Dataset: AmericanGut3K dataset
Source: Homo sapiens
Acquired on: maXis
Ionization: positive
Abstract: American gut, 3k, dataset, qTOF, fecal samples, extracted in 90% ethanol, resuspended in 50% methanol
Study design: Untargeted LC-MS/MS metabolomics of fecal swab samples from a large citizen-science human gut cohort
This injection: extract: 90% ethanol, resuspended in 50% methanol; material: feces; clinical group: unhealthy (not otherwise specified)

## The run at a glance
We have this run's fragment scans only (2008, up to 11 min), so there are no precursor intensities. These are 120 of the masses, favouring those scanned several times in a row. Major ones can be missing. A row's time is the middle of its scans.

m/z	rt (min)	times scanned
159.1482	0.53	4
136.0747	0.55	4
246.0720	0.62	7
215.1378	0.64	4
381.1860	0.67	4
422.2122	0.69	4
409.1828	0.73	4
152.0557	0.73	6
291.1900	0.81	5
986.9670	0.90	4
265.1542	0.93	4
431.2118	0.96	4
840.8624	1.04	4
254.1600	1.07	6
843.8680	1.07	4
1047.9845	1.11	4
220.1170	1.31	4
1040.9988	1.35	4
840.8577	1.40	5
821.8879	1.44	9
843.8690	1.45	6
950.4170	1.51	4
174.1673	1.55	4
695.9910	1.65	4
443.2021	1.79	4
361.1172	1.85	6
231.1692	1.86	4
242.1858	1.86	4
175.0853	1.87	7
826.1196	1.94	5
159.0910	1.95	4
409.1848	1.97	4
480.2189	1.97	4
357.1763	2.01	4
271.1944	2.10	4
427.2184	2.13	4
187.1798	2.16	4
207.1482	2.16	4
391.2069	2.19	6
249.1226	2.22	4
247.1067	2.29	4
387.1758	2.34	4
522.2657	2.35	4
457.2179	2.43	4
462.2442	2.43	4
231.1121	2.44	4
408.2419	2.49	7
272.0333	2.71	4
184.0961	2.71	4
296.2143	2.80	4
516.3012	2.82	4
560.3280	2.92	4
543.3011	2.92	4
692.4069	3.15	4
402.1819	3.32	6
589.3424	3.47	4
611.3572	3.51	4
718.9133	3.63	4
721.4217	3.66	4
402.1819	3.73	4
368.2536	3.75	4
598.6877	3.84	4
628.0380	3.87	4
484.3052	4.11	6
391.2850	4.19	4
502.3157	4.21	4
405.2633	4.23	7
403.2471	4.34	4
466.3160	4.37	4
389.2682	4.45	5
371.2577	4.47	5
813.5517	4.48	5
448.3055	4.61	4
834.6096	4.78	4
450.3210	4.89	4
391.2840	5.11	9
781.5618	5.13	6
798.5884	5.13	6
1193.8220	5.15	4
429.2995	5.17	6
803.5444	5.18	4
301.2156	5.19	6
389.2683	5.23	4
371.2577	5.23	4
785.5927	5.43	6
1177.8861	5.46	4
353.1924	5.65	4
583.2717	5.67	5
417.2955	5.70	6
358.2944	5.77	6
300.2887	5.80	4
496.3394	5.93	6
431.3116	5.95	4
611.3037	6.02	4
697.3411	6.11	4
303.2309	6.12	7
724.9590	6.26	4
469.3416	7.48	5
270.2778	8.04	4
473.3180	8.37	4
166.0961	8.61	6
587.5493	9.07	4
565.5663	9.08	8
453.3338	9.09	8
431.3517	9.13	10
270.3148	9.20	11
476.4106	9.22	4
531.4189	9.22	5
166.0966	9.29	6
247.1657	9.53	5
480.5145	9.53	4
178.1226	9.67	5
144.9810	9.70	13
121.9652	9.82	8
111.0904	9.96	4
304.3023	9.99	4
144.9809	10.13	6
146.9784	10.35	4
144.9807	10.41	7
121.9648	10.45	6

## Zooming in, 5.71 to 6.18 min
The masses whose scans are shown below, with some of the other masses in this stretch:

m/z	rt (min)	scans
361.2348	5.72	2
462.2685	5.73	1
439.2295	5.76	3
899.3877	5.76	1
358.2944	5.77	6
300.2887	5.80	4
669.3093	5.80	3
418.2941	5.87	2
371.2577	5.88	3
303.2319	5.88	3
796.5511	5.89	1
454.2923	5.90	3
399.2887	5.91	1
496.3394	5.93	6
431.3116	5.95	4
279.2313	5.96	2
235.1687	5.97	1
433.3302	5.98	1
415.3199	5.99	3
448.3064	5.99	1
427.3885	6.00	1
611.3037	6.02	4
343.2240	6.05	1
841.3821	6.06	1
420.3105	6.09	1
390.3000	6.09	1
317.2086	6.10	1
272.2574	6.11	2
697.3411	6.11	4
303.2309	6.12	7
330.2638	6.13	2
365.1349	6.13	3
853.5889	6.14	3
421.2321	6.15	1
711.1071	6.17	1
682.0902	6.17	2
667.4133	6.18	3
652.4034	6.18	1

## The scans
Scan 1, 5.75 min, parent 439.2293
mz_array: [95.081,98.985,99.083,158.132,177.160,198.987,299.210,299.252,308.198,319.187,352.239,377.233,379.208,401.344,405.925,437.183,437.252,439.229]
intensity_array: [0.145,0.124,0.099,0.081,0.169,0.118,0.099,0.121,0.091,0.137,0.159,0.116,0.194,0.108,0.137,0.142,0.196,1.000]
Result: Ion formula C21H36NaO8+; adduct and structure open. This scan alone may not settle the call.

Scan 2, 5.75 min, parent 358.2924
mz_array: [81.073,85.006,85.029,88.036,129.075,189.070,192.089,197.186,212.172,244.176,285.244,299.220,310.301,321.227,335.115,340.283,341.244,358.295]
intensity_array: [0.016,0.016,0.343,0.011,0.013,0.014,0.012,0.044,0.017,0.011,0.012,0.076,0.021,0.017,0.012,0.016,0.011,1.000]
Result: Level 3: CAR 13:0 | C20H39NO4 | [M+H]+.
Peak assignments:
85.029 = C4H5O2+
299.220 = C17H31O4+ (loss of C3H9N)
340.283 = C20H38NO3+ (loss of H2O)
358.295 = C20H40NO4+ (precursor)

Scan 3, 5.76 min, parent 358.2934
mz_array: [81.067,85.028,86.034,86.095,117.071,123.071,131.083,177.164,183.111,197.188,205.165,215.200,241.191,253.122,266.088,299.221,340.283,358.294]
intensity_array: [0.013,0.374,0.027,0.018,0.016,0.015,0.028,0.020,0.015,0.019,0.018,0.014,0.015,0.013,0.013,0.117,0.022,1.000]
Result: Ion formula probably C20H40NO4+.
Peak assignments:
85.028 = C4H5O2+
86.095 = C5H12N+
177.164 = C13H21+
197.188 = C13H25O+ (loss of C7H15NO3)
241.191 = C18H25+
299.221 = C17H31O4+ (loss of C3H9N)
340.283 = C20H38NO3+ (loss of H2O)
358.294 = C20H40NO4+ (precursor)

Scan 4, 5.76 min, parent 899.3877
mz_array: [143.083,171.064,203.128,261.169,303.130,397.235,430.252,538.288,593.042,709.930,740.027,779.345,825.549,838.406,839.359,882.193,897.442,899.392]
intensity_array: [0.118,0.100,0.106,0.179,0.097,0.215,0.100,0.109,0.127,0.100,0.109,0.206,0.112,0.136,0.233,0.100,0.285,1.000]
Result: Ion formula probably C41H64NaO20+. This scan alone may not settle the call.
Peak assignments:
171.064 = C8H11O4+
203.128 = C10H19O4+
261.169 = C13H25O5+
839.359 = C39H60NaO18+ (loss of C2H4O2)
899.392 = C41H64NaO20+ (precursor)

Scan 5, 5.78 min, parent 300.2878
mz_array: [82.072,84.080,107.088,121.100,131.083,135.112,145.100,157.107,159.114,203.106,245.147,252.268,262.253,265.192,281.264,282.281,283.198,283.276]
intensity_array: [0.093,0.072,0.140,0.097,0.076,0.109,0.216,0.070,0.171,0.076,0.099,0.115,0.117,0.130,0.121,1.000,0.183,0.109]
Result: Ion formula probably C18H38NO2+.

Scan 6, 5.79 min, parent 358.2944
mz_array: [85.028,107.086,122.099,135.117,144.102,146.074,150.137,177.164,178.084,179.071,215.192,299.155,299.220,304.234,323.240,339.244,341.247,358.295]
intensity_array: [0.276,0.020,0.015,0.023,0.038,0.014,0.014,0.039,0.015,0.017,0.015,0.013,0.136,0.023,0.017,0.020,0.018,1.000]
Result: CAR 13:0, C20H39NO4, [M+H]+; acylcarnitine by its class-specific fragments. The spectrum gives chain length, not branching or attachment site.
Peak assignments:
85.028 = C4H5O2+
107.086 = C8H11+
135.117 = C10H15+
144.102 = C7H14NO2+
177.164 = C13H21+
299.220 = C17H31O4+ (loss of C3H9N)
358.295 = C20H40NO4+ (precursor)

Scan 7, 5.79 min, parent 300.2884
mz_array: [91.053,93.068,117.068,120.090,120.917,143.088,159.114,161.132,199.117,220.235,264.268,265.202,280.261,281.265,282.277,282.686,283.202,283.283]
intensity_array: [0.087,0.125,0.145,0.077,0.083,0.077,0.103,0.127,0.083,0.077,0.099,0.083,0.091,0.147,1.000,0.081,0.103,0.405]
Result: Ion formula C18H38NO2+; adduct and structure open.
Peak assignments:
91.053 = C7H7+
93.068 = C7H9+
161.132 = C12H17+
264.268 = C18H34N+ (loss of 2 H2O)
282.277 = C18H36NO+ (loss of H2O)

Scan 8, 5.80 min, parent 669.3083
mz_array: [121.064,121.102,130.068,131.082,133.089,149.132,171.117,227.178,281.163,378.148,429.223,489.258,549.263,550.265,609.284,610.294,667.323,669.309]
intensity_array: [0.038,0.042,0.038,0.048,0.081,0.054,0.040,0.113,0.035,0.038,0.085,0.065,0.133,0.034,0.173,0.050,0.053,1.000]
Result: Neutral losses: C2H4O2 to 609.284. By mass alone: 149.132 C11H17+, 121.102 C9H13+.

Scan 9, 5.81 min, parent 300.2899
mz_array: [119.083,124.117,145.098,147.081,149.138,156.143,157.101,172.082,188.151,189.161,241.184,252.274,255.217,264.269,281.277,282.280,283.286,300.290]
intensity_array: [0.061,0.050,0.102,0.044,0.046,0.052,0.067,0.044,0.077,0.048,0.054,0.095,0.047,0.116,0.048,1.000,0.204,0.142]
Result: Ion formula C18H38NO2+; adduct and structure open.
Peak assignments:
119.083 = C9H11+
264.269 = C18H34N+ (loss of 2 H2O)
282.280 = C18H36NO+ (loss of H2O)
300.290 = C18H38NO2+ (precursor)

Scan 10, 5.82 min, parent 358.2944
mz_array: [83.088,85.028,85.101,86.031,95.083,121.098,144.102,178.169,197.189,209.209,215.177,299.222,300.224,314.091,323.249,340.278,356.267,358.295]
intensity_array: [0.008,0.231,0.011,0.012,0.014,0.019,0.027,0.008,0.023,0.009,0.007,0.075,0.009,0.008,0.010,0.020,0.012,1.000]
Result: acylcarnitine; CAR 13:0; C20H39NO4; [M+H]+.
Peak assignments:
85.028 = C4H5O2+
85.101 = C6H13+
144.102 = C7H14NO2+
197.189 = C13H25O+ (loss of C7H15NO3)
299.222 = C17H31O4+ (loss of C3H9N)
358.295 = C20H40NO4+ (precursor)

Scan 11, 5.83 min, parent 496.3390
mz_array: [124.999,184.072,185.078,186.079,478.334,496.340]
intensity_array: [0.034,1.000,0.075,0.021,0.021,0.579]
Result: Ion formula C24H51NO7P+; adduct and structure open.
Peak assignments:
184.072 = C5H15NO4P+
496.340 = C24H51NO7P+ (precursor)

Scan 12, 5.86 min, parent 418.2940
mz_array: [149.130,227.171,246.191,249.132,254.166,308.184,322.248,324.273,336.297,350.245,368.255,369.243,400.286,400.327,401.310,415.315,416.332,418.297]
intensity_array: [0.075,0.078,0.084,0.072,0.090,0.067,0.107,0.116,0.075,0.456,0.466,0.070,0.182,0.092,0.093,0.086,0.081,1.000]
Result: Ion formula probably C25H40NO4+.
Ranked candidates for C25H39NO4 [M+H]+:
0.20 COC1CC(=O)C23C(=O)NC(CC(C)C)C2C(C)C(C)=CC3C=C(C)CCCC1O
0.80 not listed
Peak assignments:
149.130 = C11H17+
308.184 = C17H26NO4+ (loss of C8H14)
350.245 = C24H32NO+
368.255 = C24H34NO2+
369.243 = C24H33O3+
400.286 = C25H38NO3+ (loss of H2O)
418.297 = C25H40NO4+ (precursor)

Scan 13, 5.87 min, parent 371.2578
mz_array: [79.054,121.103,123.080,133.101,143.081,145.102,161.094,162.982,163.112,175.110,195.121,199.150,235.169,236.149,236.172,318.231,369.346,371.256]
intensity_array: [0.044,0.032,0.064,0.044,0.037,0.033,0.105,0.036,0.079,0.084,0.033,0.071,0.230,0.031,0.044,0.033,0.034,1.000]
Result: Ion formula C24H35O3+; adduct and structure open.
Peak assignments:
79.054 = C6H7+
123.080 = C8H11O+
133.101 = C10H13+
161.094 = C11H13O+
163.112 = C11H15O+
175.110 = C12H15O+ (loss of C12H20O2)
235.169 = C15H23O2+ (loss of C9H12O)
371.256 = C24H35O3+ (precursor)

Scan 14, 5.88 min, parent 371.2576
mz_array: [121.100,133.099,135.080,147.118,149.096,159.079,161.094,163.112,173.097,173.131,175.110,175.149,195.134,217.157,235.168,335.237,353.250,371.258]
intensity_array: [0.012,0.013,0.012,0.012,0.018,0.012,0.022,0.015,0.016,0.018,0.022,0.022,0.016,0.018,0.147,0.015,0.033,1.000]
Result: [M+H]+ of C24H34O3, probably 3-oxochola-4,6-dien-24-oate, CC(CCC(=O)O)C1CCC2C3C=CC4=CC(=O)CCC4(C)C3CCC12C.
Ranked candidates for C24H34O3 [M+H]+:
0.82 3-oxochola-4,6-dien-24-oate, CC(CCC(=O)O)C1CCC2C3C=CC4=CC(=O)CCC4(C)C3CCC12C
0.03 C=CCC1CC2=CC(=O)CCC2(C)C2CCC3(C)C(CC(=O)O)CCC3C12
0.15 not listed
Peak assignments:
121.100 = C9H13+
133.099 = C10H13+
135.080 = C9H11O+
149.096 = C10H13O+
159.079 = C11H11O+
161.094 = C11H13O+
163.112 = C11H15O+
173.131 = C13H17+ (loss of C11H18O3)
175.110 = C12H15O+ (loss of C12H20O2)
175.149 = C13H19+ (loss of C11H16O3)
217.157 = C15H21O+ (loss of C9H14O2)
235.168 = C15H23O2+ (loss of C9H12O)
335.237 = C24H31O+ (loss of 2 H2O)
371.258 = C24H35O3+ (precursor)

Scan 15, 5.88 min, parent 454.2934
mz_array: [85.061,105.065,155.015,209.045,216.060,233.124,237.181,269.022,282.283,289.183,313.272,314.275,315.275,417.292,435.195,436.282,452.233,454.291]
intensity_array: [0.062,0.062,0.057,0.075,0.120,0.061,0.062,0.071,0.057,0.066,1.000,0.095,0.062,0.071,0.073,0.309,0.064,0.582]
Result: Level 3: LPE 16:0 | C21H44NO7P | [M+H]+.
Peak assignments:
216.060 = C5H15NO6P+
237.181 = C15H25O2+
313.272 = C19H37O3+ (loss of C2H8NO4P)
436.282 = C21H43NO6P+ (loss of H2O)
454.291 = C21H45NO7P+ (precursor)

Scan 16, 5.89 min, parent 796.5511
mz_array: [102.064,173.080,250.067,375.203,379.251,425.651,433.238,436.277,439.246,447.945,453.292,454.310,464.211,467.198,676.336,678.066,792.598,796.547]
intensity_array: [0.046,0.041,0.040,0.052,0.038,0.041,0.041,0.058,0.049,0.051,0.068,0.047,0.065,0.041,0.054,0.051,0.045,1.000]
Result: Ion formula probably C42H80NNaO9P+. Another ion of the same compound would help confirm this.

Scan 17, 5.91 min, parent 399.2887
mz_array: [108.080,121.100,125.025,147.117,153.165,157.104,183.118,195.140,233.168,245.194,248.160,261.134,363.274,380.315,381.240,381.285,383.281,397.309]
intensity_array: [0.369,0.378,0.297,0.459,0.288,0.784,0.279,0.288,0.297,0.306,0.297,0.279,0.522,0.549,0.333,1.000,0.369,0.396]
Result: Ion formula probably C26H39O3+. This scan alone may not settle the call. Some main peaks are unassigned, so the spectrum may be mixed.

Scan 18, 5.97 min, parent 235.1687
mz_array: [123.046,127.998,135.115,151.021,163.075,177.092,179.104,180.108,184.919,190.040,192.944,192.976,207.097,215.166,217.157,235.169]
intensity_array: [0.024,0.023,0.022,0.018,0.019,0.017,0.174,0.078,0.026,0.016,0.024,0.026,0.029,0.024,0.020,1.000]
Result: Ion formula probably C15H23O2+.

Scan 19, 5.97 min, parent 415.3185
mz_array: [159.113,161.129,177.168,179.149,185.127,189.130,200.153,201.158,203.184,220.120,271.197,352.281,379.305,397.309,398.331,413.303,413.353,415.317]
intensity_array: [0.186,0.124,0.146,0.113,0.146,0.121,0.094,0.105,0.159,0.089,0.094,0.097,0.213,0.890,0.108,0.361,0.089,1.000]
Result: Ion formula probably C27H43O3+.

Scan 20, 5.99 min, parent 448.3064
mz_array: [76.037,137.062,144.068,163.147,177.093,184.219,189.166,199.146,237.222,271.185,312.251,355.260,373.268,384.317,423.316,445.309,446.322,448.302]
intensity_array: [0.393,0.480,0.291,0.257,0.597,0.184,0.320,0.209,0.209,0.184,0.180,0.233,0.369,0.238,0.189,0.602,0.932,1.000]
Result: Ion formula probably C26H42NO5+. This scan alone may not settle the call. Some main peaks are unassigned, so the spectrum may be mixed.

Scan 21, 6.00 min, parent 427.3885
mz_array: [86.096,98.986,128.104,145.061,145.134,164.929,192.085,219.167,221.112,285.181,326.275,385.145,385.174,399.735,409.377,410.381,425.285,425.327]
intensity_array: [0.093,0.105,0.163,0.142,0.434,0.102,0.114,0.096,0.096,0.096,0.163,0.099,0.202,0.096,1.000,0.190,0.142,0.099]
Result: Ion formula probably C25H51N2O3+.
Ranked candidates for C25H50N2O3 [M+H]+:
0.09 CCCCCCCCCCCCCCCC(O)CC(=O)NCCCCCNC(C)=O (in silico)
0.04 12-hydroxy-N-[4-(propanoylamino)butyl]octadecanamide, CCCCCCC(O)CCCCCCCCCCC(=O)NCCCCNC(=O)CC
0.87 not listed
Peak assignments:
86.096 = C5H12N+
145.061 = C5H9N2O3+
145.134 = C7H17N2O+
219.167 = C10H23N2O3+
409.377 = C25H49N2O2+ (loss of H2O)

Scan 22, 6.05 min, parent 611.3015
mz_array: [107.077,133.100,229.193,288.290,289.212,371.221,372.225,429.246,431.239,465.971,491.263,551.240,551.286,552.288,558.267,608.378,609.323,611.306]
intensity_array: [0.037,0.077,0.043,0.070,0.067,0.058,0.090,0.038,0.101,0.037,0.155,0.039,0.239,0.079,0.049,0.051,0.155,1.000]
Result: Ion formula probably C29H48NaO12+. This scan alone may not settle the call.
Peak assignments:
133.100 = C10H13+
371.221 = C21H32NaO4+
431.239 = C23H36NaO6+ (loss of C6H12O6)
551.240 = C26H40NaO11+ (loss of C3H8O)
551.286 = C29H43O10+
611.306 = C29H48NaO12+ (precursor)

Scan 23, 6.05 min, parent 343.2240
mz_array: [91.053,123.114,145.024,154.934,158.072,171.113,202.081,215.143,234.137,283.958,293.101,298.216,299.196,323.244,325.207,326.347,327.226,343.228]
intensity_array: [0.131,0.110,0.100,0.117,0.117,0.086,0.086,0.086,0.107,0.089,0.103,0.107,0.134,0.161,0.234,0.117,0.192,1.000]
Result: Ion formula probably C22H31O3+. This scan alone may not settle the call.

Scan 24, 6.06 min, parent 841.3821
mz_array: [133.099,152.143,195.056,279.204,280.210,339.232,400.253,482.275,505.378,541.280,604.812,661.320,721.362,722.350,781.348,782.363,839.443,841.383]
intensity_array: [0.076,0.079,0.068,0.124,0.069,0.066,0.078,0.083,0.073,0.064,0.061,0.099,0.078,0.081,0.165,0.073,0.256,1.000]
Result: Ion formula probably C41H54N8NaO10+. This scan alone may not settle the call.
Peak assignments:
152.143 = C10H18N+
781.348 = C40H50N6NaO9+ (loss of CH4N2O)
841.383 = C41H54N8NaO10+ (precursor)

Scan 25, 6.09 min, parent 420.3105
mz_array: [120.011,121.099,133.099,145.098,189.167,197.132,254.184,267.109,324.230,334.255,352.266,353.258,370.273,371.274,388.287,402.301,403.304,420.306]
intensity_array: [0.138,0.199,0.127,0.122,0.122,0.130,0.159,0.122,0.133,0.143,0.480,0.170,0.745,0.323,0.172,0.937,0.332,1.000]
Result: Ion formula probably C25H42NO4+.
Ranked candidates for C25H41NO4 [M+H]+:
0.39 CCCC1CCC(C(O)C=CC2C(O)CC3N=C(CCCCC(=O)OC)CC32)CC1
0.09 COC(=O)CCC(C)C1CCC2C3CCC4CC(O)CCC4(C)C3CC(=O)NC12C
0.52 not listed
Peak assignments:
121.099 = C9H13+
133.099 = C10H13+
197.132 = C15H17+
324.230 = C22H30NO+
370.273 = C24H36NO2+
402.301 = C25H40NO3+ (loss of H2O)
420.306 = C25H42NO4+ (precursor)

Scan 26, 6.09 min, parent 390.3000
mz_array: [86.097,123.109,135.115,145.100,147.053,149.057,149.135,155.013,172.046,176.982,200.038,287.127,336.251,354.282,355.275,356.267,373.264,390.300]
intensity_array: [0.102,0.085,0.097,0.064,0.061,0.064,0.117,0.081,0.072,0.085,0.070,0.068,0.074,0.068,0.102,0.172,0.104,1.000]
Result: Ion formula probably C24H40NO3+.

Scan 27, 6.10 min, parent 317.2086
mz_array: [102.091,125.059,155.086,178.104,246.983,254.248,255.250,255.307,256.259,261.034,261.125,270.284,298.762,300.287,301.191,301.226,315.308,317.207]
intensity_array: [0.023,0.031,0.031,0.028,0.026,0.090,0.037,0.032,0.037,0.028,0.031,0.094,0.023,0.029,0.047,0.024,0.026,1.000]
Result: Ion formula probably C20H29O3+. This scan alone may not settle the call.

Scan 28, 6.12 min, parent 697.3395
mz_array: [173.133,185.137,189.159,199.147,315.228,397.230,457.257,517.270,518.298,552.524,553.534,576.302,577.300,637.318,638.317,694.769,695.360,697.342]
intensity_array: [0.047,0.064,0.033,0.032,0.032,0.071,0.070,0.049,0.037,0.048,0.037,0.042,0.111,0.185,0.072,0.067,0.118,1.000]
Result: Ion formula probably C33H54NaO14+. This scan alone may not settle the call.
Peak assignments:
173.133 = C13H17+
199.147 = C15H19+
397.230 = C23H34NaO4+
517.270 = C27H42NaO8+ (loss of C6H12O6)
697.342 = C33H54NaO14+ (precursor)

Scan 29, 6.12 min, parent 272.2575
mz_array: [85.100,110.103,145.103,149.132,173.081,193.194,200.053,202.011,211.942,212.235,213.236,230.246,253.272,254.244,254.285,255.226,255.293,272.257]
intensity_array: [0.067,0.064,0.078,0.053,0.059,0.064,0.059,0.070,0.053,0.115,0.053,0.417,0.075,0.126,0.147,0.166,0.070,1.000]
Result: Ion formula C16H34NO2+; adduct and structure open.

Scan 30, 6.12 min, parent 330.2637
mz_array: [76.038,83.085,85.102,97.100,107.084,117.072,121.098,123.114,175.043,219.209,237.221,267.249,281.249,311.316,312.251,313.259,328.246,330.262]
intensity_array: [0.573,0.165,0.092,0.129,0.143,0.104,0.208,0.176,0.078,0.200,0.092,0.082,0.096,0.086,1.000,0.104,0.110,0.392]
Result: [M+H]+ of C18H35NO4; a weak lead is 3-hydroxyhexadecanoyl glycine, CCCCCCCCCCCCCC(O)CC(=O)NCC(=O)O or something close to it. Class: Carboxylic acids and derivatives.
Peak assignments:
76.038 = C2H6NO2+
83.085 = C6H11+
85.102 = C6H13+
97.100 = C7H13+
107.084 = C8H11+
123.114 = C9H15+
219.209 = C16H27+
237.221 = C16H29O+ (loss of C2H7NO3)
312.251 = C18H34NO3+ (loss of H2O)
330.262 = C18H36NO4+ (precursor)

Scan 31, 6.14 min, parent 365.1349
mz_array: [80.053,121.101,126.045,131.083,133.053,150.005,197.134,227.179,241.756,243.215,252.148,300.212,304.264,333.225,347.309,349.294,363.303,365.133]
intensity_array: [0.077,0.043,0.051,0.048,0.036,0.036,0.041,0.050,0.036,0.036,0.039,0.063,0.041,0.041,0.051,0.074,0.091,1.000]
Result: Ion formula probably C20H22NaO5+. Another ion of the same compound would help confirm this.

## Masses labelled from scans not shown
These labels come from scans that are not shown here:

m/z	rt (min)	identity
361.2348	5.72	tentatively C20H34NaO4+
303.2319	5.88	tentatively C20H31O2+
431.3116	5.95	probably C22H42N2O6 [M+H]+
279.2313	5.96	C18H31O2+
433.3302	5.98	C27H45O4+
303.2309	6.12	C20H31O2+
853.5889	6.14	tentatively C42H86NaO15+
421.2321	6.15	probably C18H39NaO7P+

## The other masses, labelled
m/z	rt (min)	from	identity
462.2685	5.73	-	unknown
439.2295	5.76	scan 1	probably C21H36NaO8+
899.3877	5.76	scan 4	tentatively C41H64NaO20+
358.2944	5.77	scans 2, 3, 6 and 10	CAR 13:0, C20H39NO4 [M+H]+
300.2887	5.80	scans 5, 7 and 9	tentatively C18H38NO2+
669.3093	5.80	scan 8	unknown
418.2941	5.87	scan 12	tentatively C25H40NO4+
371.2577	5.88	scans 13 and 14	likely 3-oxochola-4,6-dien-24-oate, C24H34O3 [M+H]+
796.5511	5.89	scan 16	tentatively C42H80NNaO9P+
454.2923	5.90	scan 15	LPE 16:0, C21H44NO7P [M+H]+
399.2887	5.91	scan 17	tentatively C26H39O3+ (the spectrum may be mixed)
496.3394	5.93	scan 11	C24H51NO7P+
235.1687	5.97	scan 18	tentatively C15H23O2+
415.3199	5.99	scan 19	tentatively C27H43O3+
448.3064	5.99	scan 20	tentatively C26H42NO5+ (the spectrum may be mixed)
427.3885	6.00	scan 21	tentatively C25H51N2O3+
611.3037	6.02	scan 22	tentatively C29H48NaO12+
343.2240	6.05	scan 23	tentatively C22H31O3+
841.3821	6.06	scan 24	tentatively C41H54N8NaO10+
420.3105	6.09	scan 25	tentatively C25H42NO4+
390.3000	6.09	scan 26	tentatively C24H40NO3+
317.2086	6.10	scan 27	tentatively C20H29O3+
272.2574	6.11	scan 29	probably C16H34NO2+
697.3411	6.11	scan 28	tentatively C33H54NaO14+
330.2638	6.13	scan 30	tentatively 3-hydroxyhexadecanoyl glycine or an isomer, C18H35NO4 [M+H]+
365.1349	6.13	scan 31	tentatively C20H22NaO5+
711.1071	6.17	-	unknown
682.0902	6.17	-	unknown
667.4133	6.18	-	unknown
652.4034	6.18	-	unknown